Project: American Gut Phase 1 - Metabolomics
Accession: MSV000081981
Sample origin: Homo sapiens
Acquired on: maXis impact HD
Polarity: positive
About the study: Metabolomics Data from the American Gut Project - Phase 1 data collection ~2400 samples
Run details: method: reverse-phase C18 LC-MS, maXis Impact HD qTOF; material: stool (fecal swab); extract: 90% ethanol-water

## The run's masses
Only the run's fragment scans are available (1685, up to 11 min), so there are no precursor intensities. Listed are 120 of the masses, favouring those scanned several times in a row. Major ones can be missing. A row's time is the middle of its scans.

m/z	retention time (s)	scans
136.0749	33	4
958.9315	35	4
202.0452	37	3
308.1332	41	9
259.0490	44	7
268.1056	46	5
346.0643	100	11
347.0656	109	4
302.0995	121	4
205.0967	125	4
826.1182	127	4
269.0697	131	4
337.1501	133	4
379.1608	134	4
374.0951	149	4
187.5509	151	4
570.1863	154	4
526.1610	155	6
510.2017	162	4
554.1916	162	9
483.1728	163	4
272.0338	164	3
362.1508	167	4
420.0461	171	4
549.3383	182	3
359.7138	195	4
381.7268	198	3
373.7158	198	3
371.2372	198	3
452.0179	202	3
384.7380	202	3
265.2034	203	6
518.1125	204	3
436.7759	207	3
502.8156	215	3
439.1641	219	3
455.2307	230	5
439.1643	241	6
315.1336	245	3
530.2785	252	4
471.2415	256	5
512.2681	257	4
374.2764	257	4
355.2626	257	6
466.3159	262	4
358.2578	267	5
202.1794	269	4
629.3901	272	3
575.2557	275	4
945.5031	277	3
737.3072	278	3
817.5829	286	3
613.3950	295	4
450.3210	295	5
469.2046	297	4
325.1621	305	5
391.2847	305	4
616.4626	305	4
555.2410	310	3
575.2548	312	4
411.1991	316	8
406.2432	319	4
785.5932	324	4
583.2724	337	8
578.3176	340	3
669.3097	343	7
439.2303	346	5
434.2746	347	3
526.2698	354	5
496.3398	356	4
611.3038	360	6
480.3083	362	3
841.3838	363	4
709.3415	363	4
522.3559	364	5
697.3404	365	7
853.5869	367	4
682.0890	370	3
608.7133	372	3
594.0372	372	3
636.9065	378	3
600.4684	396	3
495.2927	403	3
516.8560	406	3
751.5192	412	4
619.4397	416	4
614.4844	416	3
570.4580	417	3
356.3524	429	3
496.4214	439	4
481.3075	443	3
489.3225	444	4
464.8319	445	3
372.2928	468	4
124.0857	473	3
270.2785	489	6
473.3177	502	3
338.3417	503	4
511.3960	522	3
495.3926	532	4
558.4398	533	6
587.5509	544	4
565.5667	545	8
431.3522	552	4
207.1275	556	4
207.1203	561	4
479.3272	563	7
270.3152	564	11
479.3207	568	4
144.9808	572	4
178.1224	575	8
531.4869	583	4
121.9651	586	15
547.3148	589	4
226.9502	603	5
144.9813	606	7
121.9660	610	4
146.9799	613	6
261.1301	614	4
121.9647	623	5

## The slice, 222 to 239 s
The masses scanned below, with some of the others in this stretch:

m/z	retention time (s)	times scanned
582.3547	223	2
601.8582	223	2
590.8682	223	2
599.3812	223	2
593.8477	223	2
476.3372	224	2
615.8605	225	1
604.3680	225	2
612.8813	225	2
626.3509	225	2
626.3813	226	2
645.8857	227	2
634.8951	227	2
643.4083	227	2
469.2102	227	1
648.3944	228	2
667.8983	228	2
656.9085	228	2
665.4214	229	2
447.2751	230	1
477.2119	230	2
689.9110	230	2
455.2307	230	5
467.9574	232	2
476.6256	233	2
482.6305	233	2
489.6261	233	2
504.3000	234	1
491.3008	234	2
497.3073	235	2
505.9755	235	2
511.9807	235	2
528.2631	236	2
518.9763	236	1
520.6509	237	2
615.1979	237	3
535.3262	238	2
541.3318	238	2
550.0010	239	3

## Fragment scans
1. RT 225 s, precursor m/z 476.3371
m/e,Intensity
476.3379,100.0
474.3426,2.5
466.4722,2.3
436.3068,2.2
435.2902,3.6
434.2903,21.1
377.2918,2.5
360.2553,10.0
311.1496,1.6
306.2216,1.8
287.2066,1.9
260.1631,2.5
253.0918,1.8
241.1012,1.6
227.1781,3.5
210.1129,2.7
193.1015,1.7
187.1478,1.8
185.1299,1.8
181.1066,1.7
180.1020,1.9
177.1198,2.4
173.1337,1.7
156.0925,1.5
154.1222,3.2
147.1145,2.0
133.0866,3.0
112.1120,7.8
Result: Precursor loses C3H6 to 434.2903. Small ions: 112.1120 C7H14N+.

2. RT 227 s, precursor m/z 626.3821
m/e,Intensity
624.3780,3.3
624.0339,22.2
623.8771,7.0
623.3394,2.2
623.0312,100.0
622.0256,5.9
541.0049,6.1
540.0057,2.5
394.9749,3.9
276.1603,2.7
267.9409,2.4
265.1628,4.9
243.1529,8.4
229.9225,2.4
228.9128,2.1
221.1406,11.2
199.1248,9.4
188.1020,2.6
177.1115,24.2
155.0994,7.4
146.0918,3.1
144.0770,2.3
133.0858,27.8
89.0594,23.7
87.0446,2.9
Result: Small ions: 133.0858 C6H13O3+, 89.0594 C4H9O2+. Commonly read as 133.0858 (polyethylene glycol unit), 89.0594 (polyethylene glycol unit), though other structures fit.

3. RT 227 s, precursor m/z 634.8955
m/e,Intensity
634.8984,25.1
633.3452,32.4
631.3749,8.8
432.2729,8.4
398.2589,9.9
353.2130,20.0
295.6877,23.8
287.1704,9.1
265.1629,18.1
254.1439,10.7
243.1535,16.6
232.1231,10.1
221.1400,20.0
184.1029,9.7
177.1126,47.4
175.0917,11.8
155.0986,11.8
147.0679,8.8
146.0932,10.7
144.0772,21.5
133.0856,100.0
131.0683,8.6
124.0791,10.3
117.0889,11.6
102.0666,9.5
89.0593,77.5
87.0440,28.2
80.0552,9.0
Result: Small ions: 133.0856 C6H13O3+, 89.0593 C4H9O2+, 87.0440 C4H7O2+. Commonly read as 133.0856 (polyethylene glycol unit), 89.0593 (polyethylene glycol unit), though other structures fit.

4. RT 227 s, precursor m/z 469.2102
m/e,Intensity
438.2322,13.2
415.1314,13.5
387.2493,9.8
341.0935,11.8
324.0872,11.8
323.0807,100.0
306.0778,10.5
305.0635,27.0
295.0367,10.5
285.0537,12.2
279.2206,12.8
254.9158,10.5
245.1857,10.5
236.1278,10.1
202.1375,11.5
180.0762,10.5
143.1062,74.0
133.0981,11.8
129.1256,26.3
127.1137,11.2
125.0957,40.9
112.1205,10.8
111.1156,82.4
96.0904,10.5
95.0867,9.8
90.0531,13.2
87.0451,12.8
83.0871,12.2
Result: Small ions: 125.0957 C8H13O+.

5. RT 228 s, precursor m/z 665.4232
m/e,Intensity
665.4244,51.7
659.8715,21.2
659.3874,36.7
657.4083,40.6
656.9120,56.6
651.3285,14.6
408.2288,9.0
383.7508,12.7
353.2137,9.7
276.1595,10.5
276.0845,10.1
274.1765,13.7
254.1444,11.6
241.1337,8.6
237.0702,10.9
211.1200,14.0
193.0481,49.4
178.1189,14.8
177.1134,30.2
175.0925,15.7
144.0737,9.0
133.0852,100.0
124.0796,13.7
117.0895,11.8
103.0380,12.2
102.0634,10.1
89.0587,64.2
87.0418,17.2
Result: Best ion formula, uncertain: C32H66KO11+. A better scan would help confirm this.

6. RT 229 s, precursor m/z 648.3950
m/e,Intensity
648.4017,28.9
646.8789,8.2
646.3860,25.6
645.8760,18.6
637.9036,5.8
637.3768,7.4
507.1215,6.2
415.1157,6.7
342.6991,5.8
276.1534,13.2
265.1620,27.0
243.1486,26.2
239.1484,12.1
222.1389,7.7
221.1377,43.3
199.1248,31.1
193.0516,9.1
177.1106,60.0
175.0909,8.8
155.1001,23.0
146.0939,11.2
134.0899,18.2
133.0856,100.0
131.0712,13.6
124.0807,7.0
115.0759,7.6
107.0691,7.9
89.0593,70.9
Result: Best ion formula, uncertain: C32H58NO12+. A better scan would help confirm this.

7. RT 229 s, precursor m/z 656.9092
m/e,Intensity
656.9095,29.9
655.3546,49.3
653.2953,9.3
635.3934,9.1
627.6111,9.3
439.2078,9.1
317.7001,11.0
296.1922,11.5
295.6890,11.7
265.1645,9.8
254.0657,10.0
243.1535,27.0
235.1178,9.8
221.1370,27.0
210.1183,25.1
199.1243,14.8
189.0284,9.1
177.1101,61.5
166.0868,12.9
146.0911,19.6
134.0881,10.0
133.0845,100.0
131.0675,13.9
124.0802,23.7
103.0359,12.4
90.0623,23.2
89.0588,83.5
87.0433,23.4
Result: Small ions: 89.0588 C4H9O2+, 87.0433 C4H7O2+. Commonly read as 89.0588 (polyethylene glycol unit), though other structures fit.

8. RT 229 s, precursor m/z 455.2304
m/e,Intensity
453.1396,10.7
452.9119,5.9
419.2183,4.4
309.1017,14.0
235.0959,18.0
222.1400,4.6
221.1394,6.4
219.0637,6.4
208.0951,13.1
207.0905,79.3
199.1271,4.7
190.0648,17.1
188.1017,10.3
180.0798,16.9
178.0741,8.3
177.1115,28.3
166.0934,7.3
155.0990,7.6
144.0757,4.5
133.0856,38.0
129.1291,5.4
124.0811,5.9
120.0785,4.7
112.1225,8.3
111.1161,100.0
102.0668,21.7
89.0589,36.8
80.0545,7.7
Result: Small ions: 133.0856 C6H13O3+, 111.1161 C8H15+, 89.0589 C4H9O2+. Commonly read as 133.0856 (polyethylene glycol unit), 89.0589 (polyethylene glycol unit), though other structures fit.

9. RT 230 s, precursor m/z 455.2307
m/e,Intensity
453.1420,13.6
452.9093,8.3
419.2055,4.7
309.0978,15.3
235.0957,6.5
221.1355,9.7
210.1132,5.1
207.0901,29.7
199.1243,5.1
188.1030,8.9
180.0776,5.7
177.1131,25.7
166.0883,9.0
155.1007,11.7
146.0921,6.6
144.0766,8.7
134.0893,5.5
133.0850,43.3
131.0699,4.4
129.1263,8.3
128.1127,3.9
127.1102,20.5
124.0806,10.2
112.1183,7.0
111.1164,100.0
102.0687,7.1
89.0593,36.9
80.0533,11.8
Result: Small ions: 146.0921 C5H12N3O2+, 111.1164 C8H15+, 89.0593 C4H9O2+. Commonly read as 89.0593 (polyethylene glycol unit), though other structures fit.

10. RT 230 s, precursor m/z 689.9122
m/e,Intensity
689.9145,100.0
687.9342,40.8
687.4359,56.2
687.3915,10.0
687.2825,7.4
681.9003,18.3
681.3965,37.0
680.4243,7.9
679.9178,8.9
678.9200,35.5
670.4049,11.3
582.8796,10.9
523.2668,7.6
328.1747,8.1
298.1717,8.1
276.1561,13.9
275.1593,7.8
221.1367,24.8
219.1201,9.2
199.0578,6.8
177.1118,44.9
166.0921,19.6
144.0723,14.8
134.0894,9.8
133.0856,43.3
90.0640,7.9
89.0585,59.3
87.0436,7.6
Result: Small ions: 133.0856 C6H13O3+, 87.0436 C4H7O2+. Commonly read as 133.0856 (polyethylene glycol unit), though other structures fit.

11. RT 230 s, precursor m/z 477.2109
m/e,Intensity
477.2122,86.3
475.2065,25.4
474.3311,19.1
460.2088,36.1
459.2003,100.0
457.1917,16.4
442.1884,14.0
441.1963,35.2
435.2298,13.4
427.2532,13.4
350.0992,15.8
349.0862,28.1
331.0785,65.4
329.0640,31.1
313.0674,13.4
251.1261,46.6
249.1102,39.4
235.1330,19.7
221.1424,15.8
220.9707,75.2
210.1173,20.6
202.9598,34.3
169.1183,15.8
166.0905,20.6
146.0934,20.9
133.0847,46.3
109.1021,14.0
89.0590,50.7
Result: Precursor loses H2O to 459.2003. Small ions: 89.0590 C4H9O2+. Commonly read as 89.0590 (polyethylene glycol unit), though other structures fit.

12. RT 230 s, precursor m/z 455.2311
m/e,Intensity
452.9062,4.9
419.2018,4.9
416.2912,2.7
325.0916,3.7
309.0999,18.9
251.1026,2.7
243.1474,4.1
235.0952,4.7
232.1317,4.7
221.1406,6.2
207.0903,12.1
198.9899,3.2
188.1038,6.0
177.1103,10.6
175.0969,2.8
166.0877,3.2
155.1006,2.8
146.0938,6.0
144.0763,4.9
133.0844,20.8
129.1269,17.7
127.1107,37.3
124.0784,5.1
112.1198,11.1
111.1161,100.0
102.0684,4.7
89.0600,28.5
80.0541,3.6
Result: Small ions: 111.1161 C8H15+, 89.0600 C4H9O2+. Commonly read as 89.0600 (polyethylene glycol unit), though other structures fit.

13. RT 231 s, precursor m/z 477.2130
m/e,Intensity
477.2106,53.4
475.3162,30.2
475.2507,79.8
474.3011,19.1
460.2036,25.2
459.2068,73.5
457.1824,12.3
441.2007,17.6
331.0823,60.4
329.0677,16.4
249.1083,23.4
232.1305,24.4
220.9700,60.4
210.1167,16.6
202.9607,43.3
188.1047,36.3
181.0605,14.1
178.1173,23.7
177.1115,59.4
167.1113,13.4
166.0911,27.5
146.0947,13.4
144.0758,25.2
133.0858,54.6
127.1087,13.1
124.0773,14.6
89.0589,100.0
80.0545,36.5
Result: Best ion formula, uncertain: C26H29N4O5+. A better scan would help confirm this.

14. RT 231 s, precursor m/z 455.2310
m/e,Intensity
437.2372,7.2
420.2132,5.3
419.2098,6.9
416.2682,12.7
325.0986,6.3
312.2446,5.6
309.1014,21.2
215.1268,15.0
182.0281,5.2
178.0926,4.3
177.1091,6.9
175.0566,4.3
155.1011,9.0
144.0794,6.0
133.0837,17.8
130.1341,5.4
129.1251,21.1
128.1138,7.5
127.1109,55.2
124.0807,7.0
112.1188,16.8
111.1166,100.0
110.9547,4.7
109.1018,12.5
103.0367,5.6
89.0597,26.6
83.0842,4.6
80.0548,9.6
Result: Small ions: 130.1341 C6H16N3+, 111.1166 C8H15+, 89.0597 C4H9O2+. Commonly read as 89.0597 (polyethylene glycol unit), though other structures fit.

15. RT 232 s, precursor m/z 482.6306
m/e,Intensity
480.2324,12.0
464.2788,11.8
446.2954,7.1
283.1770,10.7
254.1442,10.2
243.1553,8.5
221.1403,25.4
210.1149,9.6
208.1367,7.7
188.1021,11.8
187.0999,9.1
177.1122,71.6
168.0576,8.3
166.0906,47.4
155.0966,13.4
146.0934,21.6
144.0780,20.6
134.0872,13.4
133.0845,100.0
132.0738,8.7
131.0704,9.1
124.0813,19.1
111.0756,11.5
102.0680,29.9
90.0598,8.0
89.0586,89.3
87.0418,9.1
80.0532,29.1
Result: Small ions: 131.0704 C6H11O3+.

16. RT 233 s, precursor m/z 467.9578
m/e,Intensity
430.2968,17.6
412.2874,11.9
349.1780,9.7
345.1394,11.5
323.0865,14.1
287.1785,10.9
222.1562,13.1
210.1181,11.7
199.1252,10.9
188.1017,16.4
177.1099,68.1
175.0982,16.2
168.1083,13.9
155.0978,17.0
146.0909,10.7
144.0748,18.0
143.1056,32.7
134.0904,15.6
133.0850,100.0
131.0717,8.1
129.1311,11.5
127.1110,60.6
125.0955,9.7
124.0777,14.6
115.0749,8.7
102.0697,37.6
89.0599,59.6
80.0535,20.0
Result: Small ions: 89.0599 C4H9O2+. Commonly read as 89.0599 (polyethylene glycol unit), though other structures fit.

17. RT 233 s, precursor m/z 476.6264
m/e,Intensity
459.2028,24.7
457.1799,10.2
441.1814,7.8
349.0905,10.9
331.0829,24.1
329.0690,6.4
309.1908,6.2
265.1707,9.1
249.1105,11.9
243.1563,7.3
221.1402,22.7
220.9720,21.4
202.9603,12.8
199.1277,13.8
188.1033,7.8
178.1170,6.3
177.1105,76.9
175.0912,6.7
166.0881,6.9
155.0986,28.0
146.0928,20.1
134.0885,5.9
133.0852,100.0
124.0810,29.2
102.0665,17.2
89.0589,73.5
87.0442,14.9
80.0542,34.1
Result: Small ions: 89.0589 C4H9O2+, 87.0442 C4H7O2+. Commonly read as 89.0589 (polyethylene glycol unit), though other structures fit.

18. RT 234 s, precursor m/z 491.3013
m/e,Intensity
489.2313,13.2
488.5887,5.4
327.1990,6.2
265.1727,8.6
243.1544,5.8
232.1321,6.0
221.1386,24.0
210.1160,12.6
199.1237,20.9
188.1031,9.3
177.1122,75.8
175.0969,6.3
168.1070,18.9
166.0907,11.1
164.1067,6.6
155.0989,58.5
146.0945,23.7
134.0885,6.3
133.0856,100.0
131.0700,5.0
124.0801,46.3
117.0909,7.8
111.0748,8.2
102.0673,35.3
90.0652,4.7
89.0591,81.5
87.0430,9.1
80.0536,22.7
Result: Best ion formula, uncertain: C28H43O7+. This ion alone may not settle the call.
Assigned peaks:
  m/z 87.0430 C4H7O2+
  m/z 117.0909 C6H13O2+
  m/z 131.0700 C6H11O3+
  m/z 175.0969 C8H15O4+

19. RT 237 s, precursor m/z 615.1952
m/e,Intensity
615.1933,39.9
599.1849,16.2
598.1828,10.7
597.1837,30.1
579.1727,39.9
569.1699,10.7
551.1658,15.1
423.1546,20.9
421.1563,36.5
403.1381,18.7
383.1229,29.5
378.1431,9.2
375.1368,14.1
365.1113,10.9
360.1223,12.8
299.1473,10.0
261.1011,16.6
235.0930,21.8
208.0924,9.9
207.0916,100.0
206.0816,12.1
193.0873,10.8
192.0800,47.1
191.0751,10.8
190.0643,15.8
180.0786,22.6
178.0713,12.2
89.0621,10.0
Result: Precursor loses H2O to 597.1837, 2 H2O to 579.1727. Formula candidates: C34H29F2N2O7+ 0.47; C31H30F3N2O8+ 0.47.

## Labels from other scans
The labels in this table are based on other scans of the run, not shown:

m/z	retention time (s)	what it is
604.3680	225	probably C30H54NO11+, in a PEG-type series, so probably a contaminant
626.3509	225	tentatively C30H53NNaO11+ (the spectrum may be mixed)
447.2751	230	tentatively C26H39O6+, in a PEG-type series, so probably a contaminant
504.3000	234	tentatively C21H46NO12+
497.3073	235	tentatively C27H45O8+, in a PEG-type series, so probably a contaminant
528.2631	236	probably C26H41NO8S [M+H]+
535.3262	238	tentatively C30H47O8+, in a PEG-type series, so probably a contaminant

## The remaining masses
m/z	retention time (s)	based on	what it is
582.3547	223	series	probably a PEG-type polymer or detergent, one of a series 44.026 Da apart in neutral mass
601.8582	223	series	probably a PEG-type polymer or detergent, one of a series 44.026 Da apart in neutral mass
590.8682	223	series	probably a PEG-type polymer or detergent, one of a series 44.026 Da apart in neutral mass
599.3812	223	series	probably a PEG-type polymer or detergent, one of a series 44.026 Da apart in neutral mass
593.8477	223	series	probably a PEG-type polymer or detergent, one of a series 44.026 Da apart in neutral mass
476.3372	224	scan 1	unknown
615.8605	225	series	probably a PEG-type polymer or detergent, one of a series 44.026 Da apart in neutral mass
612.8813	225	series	probably a PEG-type polymer or detergent, one of a series 44.026 Da apart in neutral mass
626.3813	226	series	probably a PEG-type polymer or detergent, one of a series 44.026 Da apart in neutral mass
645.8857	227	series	probably a PEG-type polymer or detergent, one of a series 44.026 Da apart in neutral mass
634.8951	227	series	probably a PEG-type polymer or detergent, one of a series 44.026 Da apart in neutral mass
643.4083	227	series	probably a PEG-type polymer or detergent, one of a series 44.026 Da apart in neutral mass
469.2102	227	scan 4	unknown
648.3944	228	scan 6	tentatively C32H58NO12+, in a PEG-type series, so probably a contaminant
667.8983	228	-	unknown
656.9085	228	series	probably a PEG-type polymer or detergent, one of a series 44.026 Da apart in neutral mass
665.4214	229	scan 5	tentatively C32H66KO11+
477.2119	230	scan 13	tentatively C26H29N4O5+
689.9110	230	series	probably a PEG-type polymer or detergent, one of a series 44.026 Da apart in neutral mass
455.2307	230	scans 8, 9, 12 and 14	unknown
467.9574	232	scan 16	unknown
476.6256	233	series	probably a PEG-type polymer or detergent, one of a series 44.026 Da apart in neutral mass
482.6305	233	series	probably a PEG-type polymer or detergent, one of a series 44.026 Da apart in neutral mass
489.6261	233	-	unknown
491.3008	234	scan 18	tentatively C28H43O7+, in a PEG-type series, so probably a contaminant
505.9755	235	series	probably a PEG-type polymer or detergent, one of a series 44.026 Da apart in neutral mass
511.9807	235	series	probably a PEG-type polymer or detergent, one of a series 44.026 Da apart in neutral mass
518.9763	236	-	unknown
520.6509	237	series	probably a PEG-type polymer or detergent, one of a series 44.026 Da apart in neutral mass
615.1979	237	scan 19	unknown
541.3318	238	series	probably a PEG-type polymer or detergent, one of a series 44.026 Da apart in neutral mass
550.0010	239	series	probably a PEG-type polymer or detergent, one of a series 44.026 Da apart in neutral mass